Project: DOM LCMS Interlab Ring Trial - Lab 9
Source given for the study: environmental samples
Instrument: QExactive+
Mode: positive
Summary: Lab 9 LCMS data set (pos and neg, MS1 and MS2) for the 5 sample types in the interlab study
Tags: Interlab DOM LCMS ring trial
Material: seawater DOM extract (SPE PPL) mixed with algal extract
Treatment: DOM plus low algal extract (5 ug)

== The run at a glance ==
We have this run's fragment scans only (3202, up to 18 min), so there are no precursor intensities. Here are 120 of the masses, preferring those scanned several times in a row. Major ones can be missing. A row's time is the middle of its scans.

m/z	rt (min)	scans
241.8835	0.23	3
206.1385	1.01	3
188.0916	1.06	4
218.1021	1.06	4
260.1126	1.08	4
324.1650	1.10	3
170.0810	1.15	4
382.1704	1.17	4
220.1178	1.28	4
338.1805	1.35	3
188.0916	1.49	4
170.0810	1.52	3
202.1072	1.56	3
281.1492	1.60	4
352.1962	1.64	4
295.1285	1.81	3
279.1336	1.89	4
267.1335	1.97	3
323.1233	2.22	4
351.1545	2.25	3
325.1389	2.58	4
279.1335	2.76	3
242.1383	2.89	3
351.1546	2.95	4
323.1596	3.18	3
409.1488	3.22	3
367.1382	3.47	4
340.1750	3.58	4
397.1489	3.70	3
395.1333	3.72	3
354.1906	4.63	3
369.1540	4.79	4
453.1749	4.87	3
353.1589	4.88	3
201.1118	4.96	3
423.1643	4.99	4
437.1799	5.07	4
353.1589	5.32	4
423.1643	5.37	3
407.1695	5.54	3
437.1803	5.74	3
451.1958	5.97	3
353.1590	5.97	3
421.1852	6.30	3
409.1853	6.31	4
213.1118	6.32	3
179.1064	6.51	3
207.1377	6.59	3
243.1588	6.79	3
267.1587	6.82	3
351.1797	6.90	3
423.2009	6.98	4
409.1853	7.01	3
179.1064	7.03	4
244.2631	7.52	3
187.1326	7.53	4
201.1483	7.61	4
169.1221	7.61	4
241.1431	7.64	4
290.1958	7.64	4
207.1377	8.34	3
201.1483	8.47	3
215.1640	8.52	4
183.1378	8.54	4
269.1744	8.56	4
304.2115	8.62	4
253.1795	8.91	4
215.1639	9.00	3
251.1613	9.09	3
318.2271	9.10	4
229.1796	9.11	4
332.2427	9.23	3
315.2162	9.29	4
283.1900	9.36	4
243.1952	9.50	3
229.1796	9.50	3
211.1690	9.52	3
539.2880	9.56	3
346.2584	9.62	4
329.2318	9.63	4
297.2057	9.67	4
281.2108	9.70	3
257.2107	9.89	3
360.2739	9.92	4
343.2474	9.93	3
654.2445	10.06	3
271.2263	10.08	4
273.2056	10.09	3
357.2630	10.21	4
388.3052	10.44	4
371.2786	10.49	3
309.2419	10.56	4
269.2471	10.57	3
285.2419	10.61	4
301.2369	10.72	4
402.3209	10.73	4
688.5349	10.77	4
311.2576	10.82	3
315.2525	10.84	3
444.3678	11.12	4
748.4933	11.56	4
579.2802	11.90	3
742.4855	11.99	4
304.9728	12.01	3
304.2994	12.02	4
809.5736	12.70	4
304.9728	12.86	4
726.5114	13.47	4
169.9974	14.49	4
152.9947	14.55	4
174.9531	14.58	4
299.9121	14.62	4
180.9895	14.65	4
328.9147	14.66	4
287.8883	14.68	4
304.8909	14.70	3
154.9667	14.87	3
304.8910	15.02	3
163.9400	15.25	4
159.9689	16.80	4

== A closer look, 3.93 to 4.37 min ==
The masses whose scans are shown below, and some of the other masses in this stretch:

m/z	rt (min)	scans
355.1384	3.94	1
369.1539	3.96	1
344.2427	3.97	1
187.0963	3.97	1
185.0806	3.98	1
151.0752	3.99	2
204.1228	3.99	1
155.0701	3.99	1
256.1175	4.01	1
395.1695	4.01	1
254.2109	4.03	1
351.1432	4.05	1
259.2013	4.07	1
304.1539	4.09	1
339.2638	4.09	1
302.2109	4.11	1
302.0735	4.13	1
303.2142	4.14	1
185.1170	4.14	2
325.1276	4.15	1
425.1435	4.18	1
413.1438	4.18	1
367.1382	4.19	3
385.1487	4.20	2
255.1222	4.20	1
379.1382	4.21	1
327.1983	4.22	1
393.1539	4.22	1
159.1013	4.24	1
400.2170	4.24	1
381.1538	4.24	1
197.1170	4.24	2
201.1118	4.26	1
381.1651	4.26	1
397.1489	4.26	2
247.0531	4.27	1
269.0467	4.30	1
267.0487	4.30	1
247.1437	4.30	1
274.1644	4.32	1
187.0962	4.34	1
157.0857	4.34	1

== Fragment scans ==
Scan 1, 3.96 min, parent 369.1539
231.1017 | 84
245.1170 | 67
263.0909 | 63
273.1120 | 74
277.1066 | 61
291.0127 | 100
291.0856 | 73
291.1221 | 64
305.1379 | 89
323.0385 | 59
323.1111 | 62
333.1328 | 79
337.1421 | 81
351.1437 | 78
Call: Composition C18H25O8+; not identified further.

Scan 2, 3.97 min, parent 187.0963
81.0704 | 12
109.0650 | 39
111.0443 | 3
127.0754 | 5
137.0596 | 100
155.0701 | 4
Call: Composition C9H15O4+; not identified further.
Fragment ions:
155.0701: C8H11O3+
137.0596: C8H9O2+
127.0754: C7H11O2+
109.0650: C7H9O+
81.0704: C6H9+

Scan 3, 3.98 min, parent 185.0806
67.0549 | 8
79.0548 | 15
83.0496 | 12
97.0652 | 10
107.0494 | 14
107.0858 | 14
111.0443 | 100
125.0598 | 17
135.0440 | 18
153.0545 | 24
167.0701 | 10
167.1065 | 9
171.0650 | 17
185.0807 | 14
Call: Composition C9H13O4+; not identified further.
Fragment ions:
185.0807: C9H13O4+ precursor
171.0650: C8H11O4+
167.0701: C9H11O3+
153.0545: C8H9O3+
135.0440: C8H7O2+
125.0598: C7H9O2+
111.0443: C6H7O2+
107.0858: C8H11+
107.0494: C7H7O+
97.0652: C6H9O+
83.0496: C5H7O+
79.0548: C6H7+
67.0549: C5H7+

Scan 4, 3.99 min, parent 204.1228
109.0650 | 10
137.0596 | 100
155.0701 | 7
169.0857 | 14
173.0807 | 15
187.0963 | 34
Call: Likely formula C9H14O4 ([M+NH4]+, ion C9H18NO4+).
Chance of each structure for C9H14O4 [M+NH4]+:
COC(=O)C12CCC(C)(O1)C(O)C2 (0.09)
methyl 4-(5-oxooxolan-2-yl)butanoate, COC(=O)CCCC1CCC(=O)O1 (0.06)
none of these (0.85)
Fragment ions:
187.0963: C9H15O4+
173.0807: C8H13O4+
169.0857: C9H13O3+
155.0701: C8H11O3+
137.0596: C8H9O2+
109.0650: C7H9O+

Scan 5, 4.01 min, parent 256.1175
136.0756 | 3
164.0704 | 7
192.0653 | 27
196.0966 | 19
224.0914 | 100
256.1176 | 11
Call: Likely formula C12H17NO5 ([M+H]+, ion C12H18NO5+).
Chance of each structure for C12H17NO5 [M+H]+:
COC(=O)CCC1(C)C=C(CC(=O)OC)NC1=O (0.08)
COC(=O)C=C1CNC(=O)C1(C)CCC(=O)OC (0.06)
COC(=O)CCC1C(=O)NC2(C)OC(=O)CC12C (0.04)
none of these (0.82)
Fragment ions:
256.1176: C12H18NO5+ precursor
224.0914: C11H14NO4+
196.0966: C10H14NO3+
192.0653: C10H10NO3+
164.0704: C9H10NO2+

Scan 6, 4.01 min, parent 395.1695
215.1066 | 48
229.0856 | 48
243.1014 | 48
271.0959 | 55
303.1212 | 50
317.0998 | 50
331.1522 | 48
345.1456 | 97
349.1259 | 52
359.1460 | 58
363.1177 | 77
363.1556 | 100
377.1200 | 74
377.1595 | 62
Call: Likely formula C20H26O8 ([M+H]+, ion C20H27O8+).

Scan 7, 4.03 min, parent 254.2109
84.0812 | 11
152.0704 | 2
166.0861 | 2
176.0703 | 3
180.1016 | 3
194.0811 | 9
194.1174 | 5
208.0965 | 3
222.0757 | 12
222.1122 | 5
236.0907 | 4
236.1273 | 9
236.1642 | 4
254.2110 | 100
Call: Small ions: 84.0812 C5H10N+. Possible markers: 84.0812 (lysine or pipecolate immonium).

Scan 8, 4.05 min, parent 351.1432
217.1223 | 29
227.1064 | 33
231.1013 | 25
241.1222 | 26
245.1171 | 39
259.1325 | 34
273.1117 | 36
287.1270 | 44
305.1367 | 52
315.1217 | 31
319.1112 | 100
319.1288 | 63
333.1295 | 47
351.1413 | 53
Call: Losses from the precursor: CH2O2 + H2O to 287.1270.

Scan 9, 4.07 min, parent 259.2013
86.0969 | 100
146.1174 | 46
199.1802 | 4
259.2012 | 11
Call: Tentatively Leu-leu-ome, COC(=O)C(CC(C)C)NC(=O)C(N)CC(C)C or a related isomer (C13H26N2O3, [M+H]+). Likely class: Carboxylic acids and derivatives.
Fragment ions:
259.2012: C13H27N2O3+ precursor
146.1174: C7H16NO2+
86.0969: C5H12N+

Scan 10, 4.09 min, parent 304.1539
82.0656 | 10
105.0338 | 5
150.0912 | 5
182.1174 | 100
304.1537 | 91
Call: Cocaine, C17H21NO4, [M+H]+, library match (level 2). SMILES O(C)C(=O)C1C(OC(=O)c2ccccc2)CC2CCC1N2C. Compound class: Benzenoids / Benzene and substituted derivatives.
Fragment ions:
304.1537: C17H22NO4+ precursor
182.1174: C10H16NO2+ (piece *C1CC2CCC(C1C(=O)OC)N2C)
150.0912: C9H12NO+
105.0338: C7H5O+ benzoyl
82.0656: C5H8N+

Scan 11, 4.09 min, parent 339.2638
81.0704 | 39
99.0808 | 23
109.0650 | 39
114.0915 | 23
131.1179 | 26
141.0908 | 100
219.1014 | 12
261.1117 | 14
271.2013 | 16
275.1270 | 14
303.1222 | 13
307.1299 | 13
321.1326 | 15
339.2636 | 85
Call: Tentative composition C19H35N2O3+.
Fragment ions:
339.2636: C19H35N2O3+ precursor
271.2013: C14H27N2O3+
141.0908: C8H13O2+
131.1179: C6H15N2O+
114.0915: C6H12NO+
109.0650: C7H9O+
99.0808: C6H11O+
81.0704: C6H9+

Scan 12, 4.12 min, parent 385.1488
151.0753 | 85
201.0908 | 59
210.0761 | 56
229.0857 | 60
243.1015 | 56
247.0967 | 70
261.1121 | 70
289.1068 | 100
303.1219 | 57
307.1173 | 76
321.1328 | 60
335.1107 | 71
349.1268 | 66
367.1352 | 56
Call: Likely formula C18H24O9 ([M+H]+, ion C18H25O9+).
Fragment ions:
289.1068: C16H17O5+
261.1121: C15H17O4+
247.0967: C14H15O4+
243.1015: C15H15O3+
201.0908: C13H13O2+
151.0753: C9H11O2+

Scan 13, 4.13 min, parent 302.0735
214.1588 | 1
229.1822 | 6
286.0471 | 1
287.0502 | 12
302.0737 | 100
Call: Tentative composition C16H13O6+. What was isolated is the M+1 isotope of that ion.

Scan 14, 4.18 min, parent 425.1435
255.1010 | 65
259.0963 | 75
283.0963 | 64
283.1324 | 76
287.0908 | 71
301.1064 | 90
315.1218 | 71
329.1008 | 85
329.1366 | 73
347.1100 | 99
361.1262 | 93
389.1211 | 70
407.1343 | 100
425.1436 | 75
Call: Composition C20H25O10+; not identified further. This scan alone may not settle the call.

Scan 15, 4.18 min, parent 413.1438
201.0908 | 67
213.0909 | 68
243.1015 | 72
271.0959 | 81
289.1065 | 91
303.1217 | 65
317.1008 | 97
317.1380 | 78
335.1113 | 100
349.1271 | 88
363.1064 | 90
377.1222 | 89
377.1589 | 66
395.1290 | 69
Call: Likely formula C19H24O10 ([M+H]+, ion C19H25O10+).

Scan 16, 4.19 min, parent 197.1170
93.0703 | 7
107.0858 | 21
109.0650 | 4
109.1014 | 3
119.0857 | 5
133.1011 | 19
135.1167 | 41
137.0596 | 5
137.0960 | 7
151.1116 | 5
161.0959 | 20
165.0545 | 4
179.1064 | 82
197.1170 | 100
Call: Level 2: Loliolide | C11H16O3 | [M+H]+ | CC1(C)CC(O)CC2(C)OC(=O)C=C12.
Fragment ions:
197.1170: C11H17O3+ precursor
179.1064: C11H15O2+
161.0959: C11H13O+
151.1116: C10H15O+
137.0960: C9H13O+
137.0596: C8H9O2+
135.1167: C10H15+
133.1011: C10H13+
119.0857: C9H11+
109.1014: C8H13+
109.0650: C7H9O+
107.0858: C8H11+
93.0703: C7H9+

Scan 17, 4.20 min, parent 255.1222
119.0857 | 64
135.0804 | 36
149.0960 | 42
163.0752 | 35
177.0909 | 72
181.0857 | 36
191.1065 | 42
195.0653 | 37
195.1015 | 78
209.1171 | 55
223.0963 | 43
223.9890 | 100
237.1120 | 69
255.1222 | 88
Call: Likely formula C13H18O5 ([M+H]+, ion C13H19O5+).
Fragment ions:
255.1222: C13H19O5+ precursor
237.1120: C13H17O4+
223.0963: C12H15O4+
209.1171: C12H17O3+
195.1015: C11H15O3+
195.0653: C10H11O4+
191.1065: C12H15O2+
181.0857: C10H13O3+
177.0909: C11H13O2+
163.0752: C10H11O2+
149.0960: C10H13O+
135.0804: C9H11O+
119.0857: C9H11+

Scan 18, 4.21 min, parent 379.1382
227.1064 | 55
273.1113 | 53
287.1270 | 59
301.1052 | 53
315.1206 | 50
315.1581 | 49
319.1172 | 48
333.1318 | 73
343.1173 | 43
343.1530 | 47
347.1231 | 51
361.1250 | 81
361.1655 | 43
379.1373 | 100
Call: Composition C19H23O8+; not identified further. This scan alone may not settle the call.

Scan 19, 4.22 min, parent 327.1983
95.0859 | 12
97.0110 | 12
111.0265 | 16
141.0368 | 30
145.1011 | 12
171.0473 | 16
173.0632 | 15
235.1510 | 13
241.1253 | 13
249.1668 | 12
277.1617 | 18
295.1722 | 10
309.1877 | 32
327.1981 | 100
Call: Composition C18H31O3S+; not identified further.
Fragment ions:
327.1981: C18H31O3S+ precursor
249.1668: C16H25S+
241.1253: C13H21O2S+
235.1510: C15H23S+
173.0632: C8H13O2S+
171.0473: C8H11O2S+
145.1011: C11H13+
141.0368: C7H9OS+
111.0265: C6H7S+
97.0110: C5H5S+
95.0859: C7H11+

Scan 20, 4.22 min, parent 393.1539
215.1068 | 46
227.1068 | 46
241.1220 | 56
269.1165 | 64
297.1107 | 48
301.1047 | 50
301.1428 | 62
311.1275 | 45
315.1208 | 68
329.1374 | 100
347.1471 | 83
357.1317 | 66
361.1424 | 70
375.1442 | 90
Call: Tentative composition C20H25O8+.

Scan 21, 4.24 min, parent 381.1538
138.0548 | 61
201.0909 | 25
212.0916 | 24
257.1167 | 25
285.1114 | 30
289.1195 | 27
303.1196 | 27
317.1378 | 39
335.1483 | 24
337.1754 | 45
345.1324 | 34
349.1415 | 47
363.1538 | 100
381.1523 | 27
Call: Likely formula C19H24O8 ([M+H]+, ion C19H25O8+).

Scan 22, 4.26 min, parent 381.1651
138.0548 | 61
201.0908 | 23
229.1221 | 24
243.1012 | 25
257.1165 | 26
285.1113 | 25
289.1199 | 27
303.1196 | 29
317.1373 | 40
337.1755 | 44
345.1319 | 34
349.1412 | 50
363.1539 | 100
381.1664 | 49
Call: Tentative composition C18H25N2O7+.

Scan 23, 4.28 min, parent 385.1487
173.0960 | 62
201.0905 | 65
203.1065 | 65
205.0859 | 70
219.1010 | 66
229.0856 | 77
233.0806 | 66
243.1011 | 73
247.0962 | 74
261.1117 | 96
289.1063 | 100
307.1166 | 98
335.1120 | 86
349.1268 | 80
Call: Likely formula C18H24O9 ([M+H]+, ion C18H25O9+).

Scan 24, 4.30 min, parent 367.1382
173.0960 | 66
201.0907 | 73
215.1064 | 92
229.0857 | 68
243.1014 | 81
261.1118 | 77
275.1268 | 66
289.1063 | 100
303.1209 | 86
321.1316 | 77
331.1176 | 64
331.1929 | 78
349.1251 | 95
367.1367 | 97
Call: Elutes with scan 12, and the two masses fit one molecule, C18H24O9, as [M+H]+ there and [M+H-H2O]+ here. That would make the ion C18H23O8+.
Fragment ions:
367.1367: C18H23O8+ precursor
331.1176: C18H19O6+
261.1118: C15H17O4+
243.1014: C15H15O3+
229.0857: C14H13O3+
215.1064: C14H15O2+
201.0907: C13H13O2+
173.0960: C12H13O+

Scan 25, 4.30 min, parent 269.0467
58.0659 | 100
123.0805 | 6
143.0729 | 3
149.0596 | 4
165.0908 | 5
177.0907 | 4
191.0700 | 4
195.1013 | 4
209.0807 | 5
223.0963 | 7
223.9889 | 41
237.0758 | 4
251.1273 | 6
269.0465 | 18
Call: Losses from the precursor: C2H7N to 223.9889. Small ions: 123.0805 C8H11O+.

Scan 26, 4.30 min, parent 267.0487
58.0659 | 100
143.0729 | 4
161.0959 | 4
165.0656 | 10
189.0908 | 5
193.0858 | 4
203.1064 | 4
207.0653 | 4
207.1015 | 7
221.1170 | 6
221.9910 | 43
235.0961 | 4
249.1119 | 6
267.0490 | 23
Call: Tentatively 5-Bromo-DMT, CN(C)CCc1c[nH]c2ccc(Br)cc12 or a related isomer (C12H15BrN2, [M+H]+).
Chance of each structure for C12H15BrN2 [M+H]+:
5-Bromo-DMT, CN(C)CCc1c[nH]c2ccc(Br)cc12 (0.35)
2-(6-bromo-1H-indol-3-yl)-N,N-dimethylethanamine, CN(C)CCc1c[nH]c2cc(Br)ccc12 (0.05)
none of these (0.60)
Fragment ions:
267.0490: C12H16BrN2+ precursor
221.9910: C10H9BrN+
58.0659: C3H8N+

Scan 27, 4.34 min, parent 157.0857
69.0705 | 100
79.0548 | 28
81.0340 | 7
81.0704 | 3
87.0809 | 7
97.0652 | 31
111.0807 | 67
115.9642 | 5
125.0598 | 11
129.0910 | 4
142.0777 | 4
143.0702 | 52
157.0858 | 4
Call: Likely formula C8H12O3 ([M+H]+, ion C8H13O3+).
Fragment ions:
157.0858: C8H13O3+ precursor
143.0702: C7H11O3+
125.0598: C7H9O2+
111.0807: C7H11O+
97.0652: C6H9O+
87.0809: C5H11O+
81.0340: C5H5O+
79.0548: C6H7+
69.0705: C5H9+

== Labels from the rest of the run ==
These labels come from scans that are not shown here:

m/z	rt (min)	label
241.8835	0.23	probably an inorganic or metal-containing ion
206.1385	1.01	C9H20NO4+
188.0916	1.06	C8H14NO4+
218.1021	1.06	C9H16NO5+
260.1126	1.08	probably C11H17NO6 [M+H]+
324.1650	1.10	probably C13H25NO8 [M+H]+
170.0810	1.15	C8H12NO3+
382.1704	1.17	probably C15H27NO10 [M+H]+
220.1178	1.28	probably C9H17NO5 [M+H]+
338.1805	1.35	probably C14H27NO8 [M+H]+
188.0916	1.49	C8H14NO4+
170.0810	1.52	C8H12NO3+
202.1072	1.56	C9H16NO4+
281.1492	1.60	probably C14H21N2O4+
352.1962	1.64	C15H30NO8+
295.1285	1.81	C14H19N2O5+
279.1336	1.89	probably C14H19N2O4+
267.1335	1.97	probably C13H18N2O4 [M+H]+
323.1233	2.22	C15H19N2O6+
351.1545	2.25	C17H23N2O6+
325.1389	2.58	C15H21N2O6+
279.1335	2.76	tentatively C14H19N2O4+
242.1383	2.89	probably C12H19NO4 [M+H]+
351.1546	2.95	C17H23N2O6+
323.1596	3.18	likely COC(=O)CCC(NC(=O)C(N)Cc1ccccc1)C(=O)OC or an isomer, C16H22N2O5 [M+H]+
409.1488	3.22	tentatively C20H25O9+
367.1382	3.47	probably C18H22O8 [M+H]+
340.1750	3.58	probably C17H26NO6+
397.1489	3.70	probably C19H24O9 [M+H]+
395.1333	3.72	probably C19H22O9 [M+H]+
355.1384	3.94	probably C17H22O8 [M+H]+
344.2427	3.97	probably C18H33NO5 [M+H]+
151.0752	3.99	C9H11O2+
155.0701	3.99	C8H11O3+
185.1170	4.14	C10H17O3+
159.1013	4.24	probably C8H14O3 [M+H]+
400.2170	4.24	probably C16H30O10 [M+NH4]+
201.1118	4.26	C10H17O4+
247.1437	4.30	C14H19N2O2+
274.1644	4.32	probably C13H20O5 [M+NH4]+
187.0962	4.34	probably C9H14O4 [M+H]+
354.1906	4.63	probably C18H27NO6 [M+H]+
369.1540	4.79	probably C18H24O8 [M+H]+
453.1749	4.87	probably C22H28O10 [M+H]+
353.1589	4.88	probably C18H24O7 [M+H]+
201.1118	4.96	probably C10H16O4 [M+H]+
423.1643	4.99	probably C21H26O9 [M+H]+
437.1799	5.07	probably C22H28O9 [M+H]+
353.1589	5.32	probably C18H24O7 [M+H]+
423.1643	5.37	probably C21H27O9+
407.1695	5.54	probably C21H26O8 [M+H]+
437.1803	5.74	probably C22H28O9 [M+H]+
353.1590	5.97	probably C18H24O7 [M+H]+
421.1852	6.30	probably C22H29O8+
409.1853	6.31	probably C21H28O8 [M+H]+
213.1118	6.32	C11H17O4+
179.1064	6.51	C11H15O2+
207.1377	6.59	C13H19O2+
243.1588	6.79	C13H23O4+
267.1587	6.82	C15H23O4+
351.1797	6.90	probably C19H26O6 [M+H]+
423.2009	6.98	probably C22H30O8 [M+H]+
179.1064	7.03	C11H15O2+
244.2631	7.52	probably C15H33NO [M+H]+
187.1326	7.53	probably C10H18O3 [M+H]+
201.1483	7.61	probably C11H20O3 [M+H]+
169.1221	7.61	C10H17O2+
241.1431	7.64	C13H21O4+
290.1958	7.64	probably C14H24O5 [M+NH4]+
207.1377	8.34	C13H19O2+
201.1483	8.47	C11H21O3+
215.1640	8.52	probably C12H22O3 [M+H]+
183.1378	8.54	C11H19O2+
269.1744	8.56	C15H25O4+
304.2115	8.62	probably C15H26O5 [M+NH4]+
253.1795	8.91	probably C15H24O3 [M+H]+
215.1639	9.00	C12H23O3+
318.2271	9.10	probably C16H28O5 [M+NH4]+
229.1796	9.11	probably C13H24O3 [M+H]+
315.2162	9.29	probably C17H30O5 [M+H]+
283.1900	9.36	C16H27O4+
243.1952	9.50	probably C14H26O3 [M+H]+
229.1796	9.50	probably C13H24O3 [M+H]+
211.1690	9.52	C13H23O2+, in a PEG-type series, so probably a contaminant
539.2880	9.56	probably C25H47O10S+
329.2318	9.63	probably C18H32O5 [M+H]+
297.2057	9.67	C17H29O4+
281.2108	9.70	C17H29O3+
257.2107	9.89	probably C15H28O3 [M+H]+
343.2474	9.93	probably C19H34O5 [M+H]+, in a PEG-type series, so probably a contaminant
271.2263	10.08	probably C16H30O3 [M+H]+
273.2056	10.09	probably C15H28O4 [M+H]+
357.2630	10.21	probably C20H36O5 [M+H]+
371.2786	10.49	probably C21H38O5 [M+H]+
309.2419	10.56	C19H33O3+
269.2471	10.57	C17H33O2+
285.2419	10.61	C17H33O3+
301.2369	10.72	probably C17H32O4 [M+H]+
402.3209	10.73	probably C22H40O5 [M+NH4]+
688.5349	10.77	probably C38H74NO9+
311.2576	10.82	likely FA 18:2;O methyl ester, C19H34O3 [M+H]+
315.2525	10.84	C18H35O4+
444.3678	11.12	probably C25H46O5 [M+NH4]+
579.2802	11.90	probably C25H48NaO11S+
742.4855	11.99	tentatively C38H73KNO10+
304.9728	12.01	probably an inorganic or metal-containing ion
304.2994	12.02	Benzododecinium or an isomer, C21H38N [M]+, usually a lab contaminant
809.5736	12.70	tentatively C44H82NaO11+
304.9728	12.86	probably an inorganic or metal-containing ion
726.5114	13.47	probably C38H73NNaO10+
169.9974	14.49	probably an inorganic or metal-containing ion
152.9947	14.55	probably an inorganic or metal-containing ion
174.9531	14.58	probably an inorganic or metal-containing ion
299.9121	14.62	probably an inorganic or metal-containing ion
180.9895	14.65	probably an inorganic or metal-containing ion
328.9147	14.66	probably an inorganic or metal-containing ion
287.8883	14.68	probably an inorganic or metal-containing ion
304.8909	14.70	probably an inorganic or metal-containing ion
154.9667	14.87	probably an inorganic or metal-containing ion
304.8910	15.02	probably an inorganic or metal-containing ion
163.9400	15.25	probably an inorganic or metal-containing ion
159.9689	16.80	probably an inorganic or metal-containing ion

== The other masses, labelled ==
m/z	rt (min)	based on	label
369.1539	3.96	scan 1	probably C18H25O8+
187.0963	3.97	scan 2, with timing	probably [M+H]+ of the molecule that gives 204.1228 (C9H14O4)
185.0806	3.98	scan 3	C9H13O4+
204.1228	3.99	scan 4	probably C9H14O4 [M+NH4]+
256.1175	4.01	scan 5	probably C12H17NO5 [M+H]+
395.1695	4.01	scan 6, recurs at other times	probably C20H26O8 [M+H]+ (perhaps background, or a peak's tail)
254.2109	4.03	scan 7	not assigned
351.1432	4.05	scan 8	not assigned
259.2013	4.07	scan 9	tentatively Leu-leu-ome or an isomer, C13H26N2O3 [M+H]+
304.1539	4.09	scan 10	putatively Cocaine, C17H21NO4 [M+H]+
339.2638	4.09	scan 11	tentatively C19H35N2O3+
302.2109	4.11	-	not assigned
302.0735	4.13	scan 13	perhaps an isotope peak of C16H13O6+
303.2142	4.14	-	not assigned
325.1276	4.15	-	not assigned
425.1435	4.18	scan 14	probably C20H25O10+
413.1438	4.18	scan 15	probably C19H24O10 [M+H]+
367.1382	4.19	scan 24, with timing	probably [M+H-H2O]+ of the molecule that gives 385.1487 (C18H24O9)
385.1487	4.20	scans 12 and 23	probably C18H24O9 [M+H]+
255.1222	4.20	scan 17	probably C13H18O5 [M+H]+
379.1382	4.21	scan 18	probably C19H23O8+
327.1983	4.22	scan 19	C18H31O3S+
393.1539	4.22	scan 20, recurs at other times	tentatively C20H25O8+ (perhaps background, or a peak's tail)
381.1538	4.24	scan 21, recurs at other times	probably C19H24O8 [M+H]+ (perhaps background, or a peak's tail)
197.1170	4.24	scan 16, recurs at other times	putatively Loliolide, C11H16O3 [M+H]+ (perhaps background, or a peak's tail)
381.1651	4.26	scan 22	tentatively C18H25N2O7+
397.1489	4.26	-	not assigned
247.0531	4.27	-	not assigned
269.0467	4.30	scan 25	not assigned
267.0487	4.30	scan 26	tentatively 5-Bromo-DMT or an isomer, C12H15BrN2 [M+H]+
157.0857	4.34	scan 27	probably C8H12O3 [M+H]+
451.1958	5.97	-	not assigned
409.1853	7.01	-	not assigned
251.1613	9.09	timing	probably [M+Na]+ of the molecule that gives 229.1796 (C13H24O3)
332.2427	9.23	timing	probably [M+NH4]+ of the molecule that gives 315.2162 (C17H30O5)
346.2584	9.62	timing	probably [M+NH4]+ of the molecule that gives 329.2318 (C18H32O5)
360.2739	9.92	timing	probably [M+NH4]+ of the molecule that gives 343.2474 (C19H34O5), in a PEG-type series, so probably a contaminant
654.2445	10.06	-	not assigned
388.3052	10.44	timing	probably [M+NH4]+ of the molecule that gives 371.2786 (C21H38O5)
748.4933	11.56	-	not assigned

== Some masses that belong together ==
- At 3.99 min, 2 masses probably come from one molecule, C9H14O4: 204.1228 [M+NH4]+ and 187.0963 [M+H]+.
- At 4.20 min, 2 masses probably come from one molecule, C18H24O9: 385.1487 [M+H]+ and 367.1382 [M+H-H2O]+.
- At 9.11 min, 2 masses probably come from one molecule, C13H24O3: 229.1796 [M+H]+ and 251.1613 [M+Na]+.
- At 9.29 min, 2 masses probably come from one molecule, C17H30O5: 315.2162 [M+H]+ and 332.2427 [M+NH4]+.
- At 9.63 min, 2 masses probably come from one molecule, C18H32O5: 329.2318 [M+H]+ and 346.2584 [M+NH4]+.
- At 9.93 min, 2 masses probably come from one molecule, C19H34O5, in a PEG-type series, so probably a contaminant: 343.2474 [M+H]+ and 360.2739 [M+NH4]+.
- At 10.49 min, 2 masses probably come from one molecule, C21H38O5: 371.2786 [M+H]+ and 388.3052 [M+NH4]+.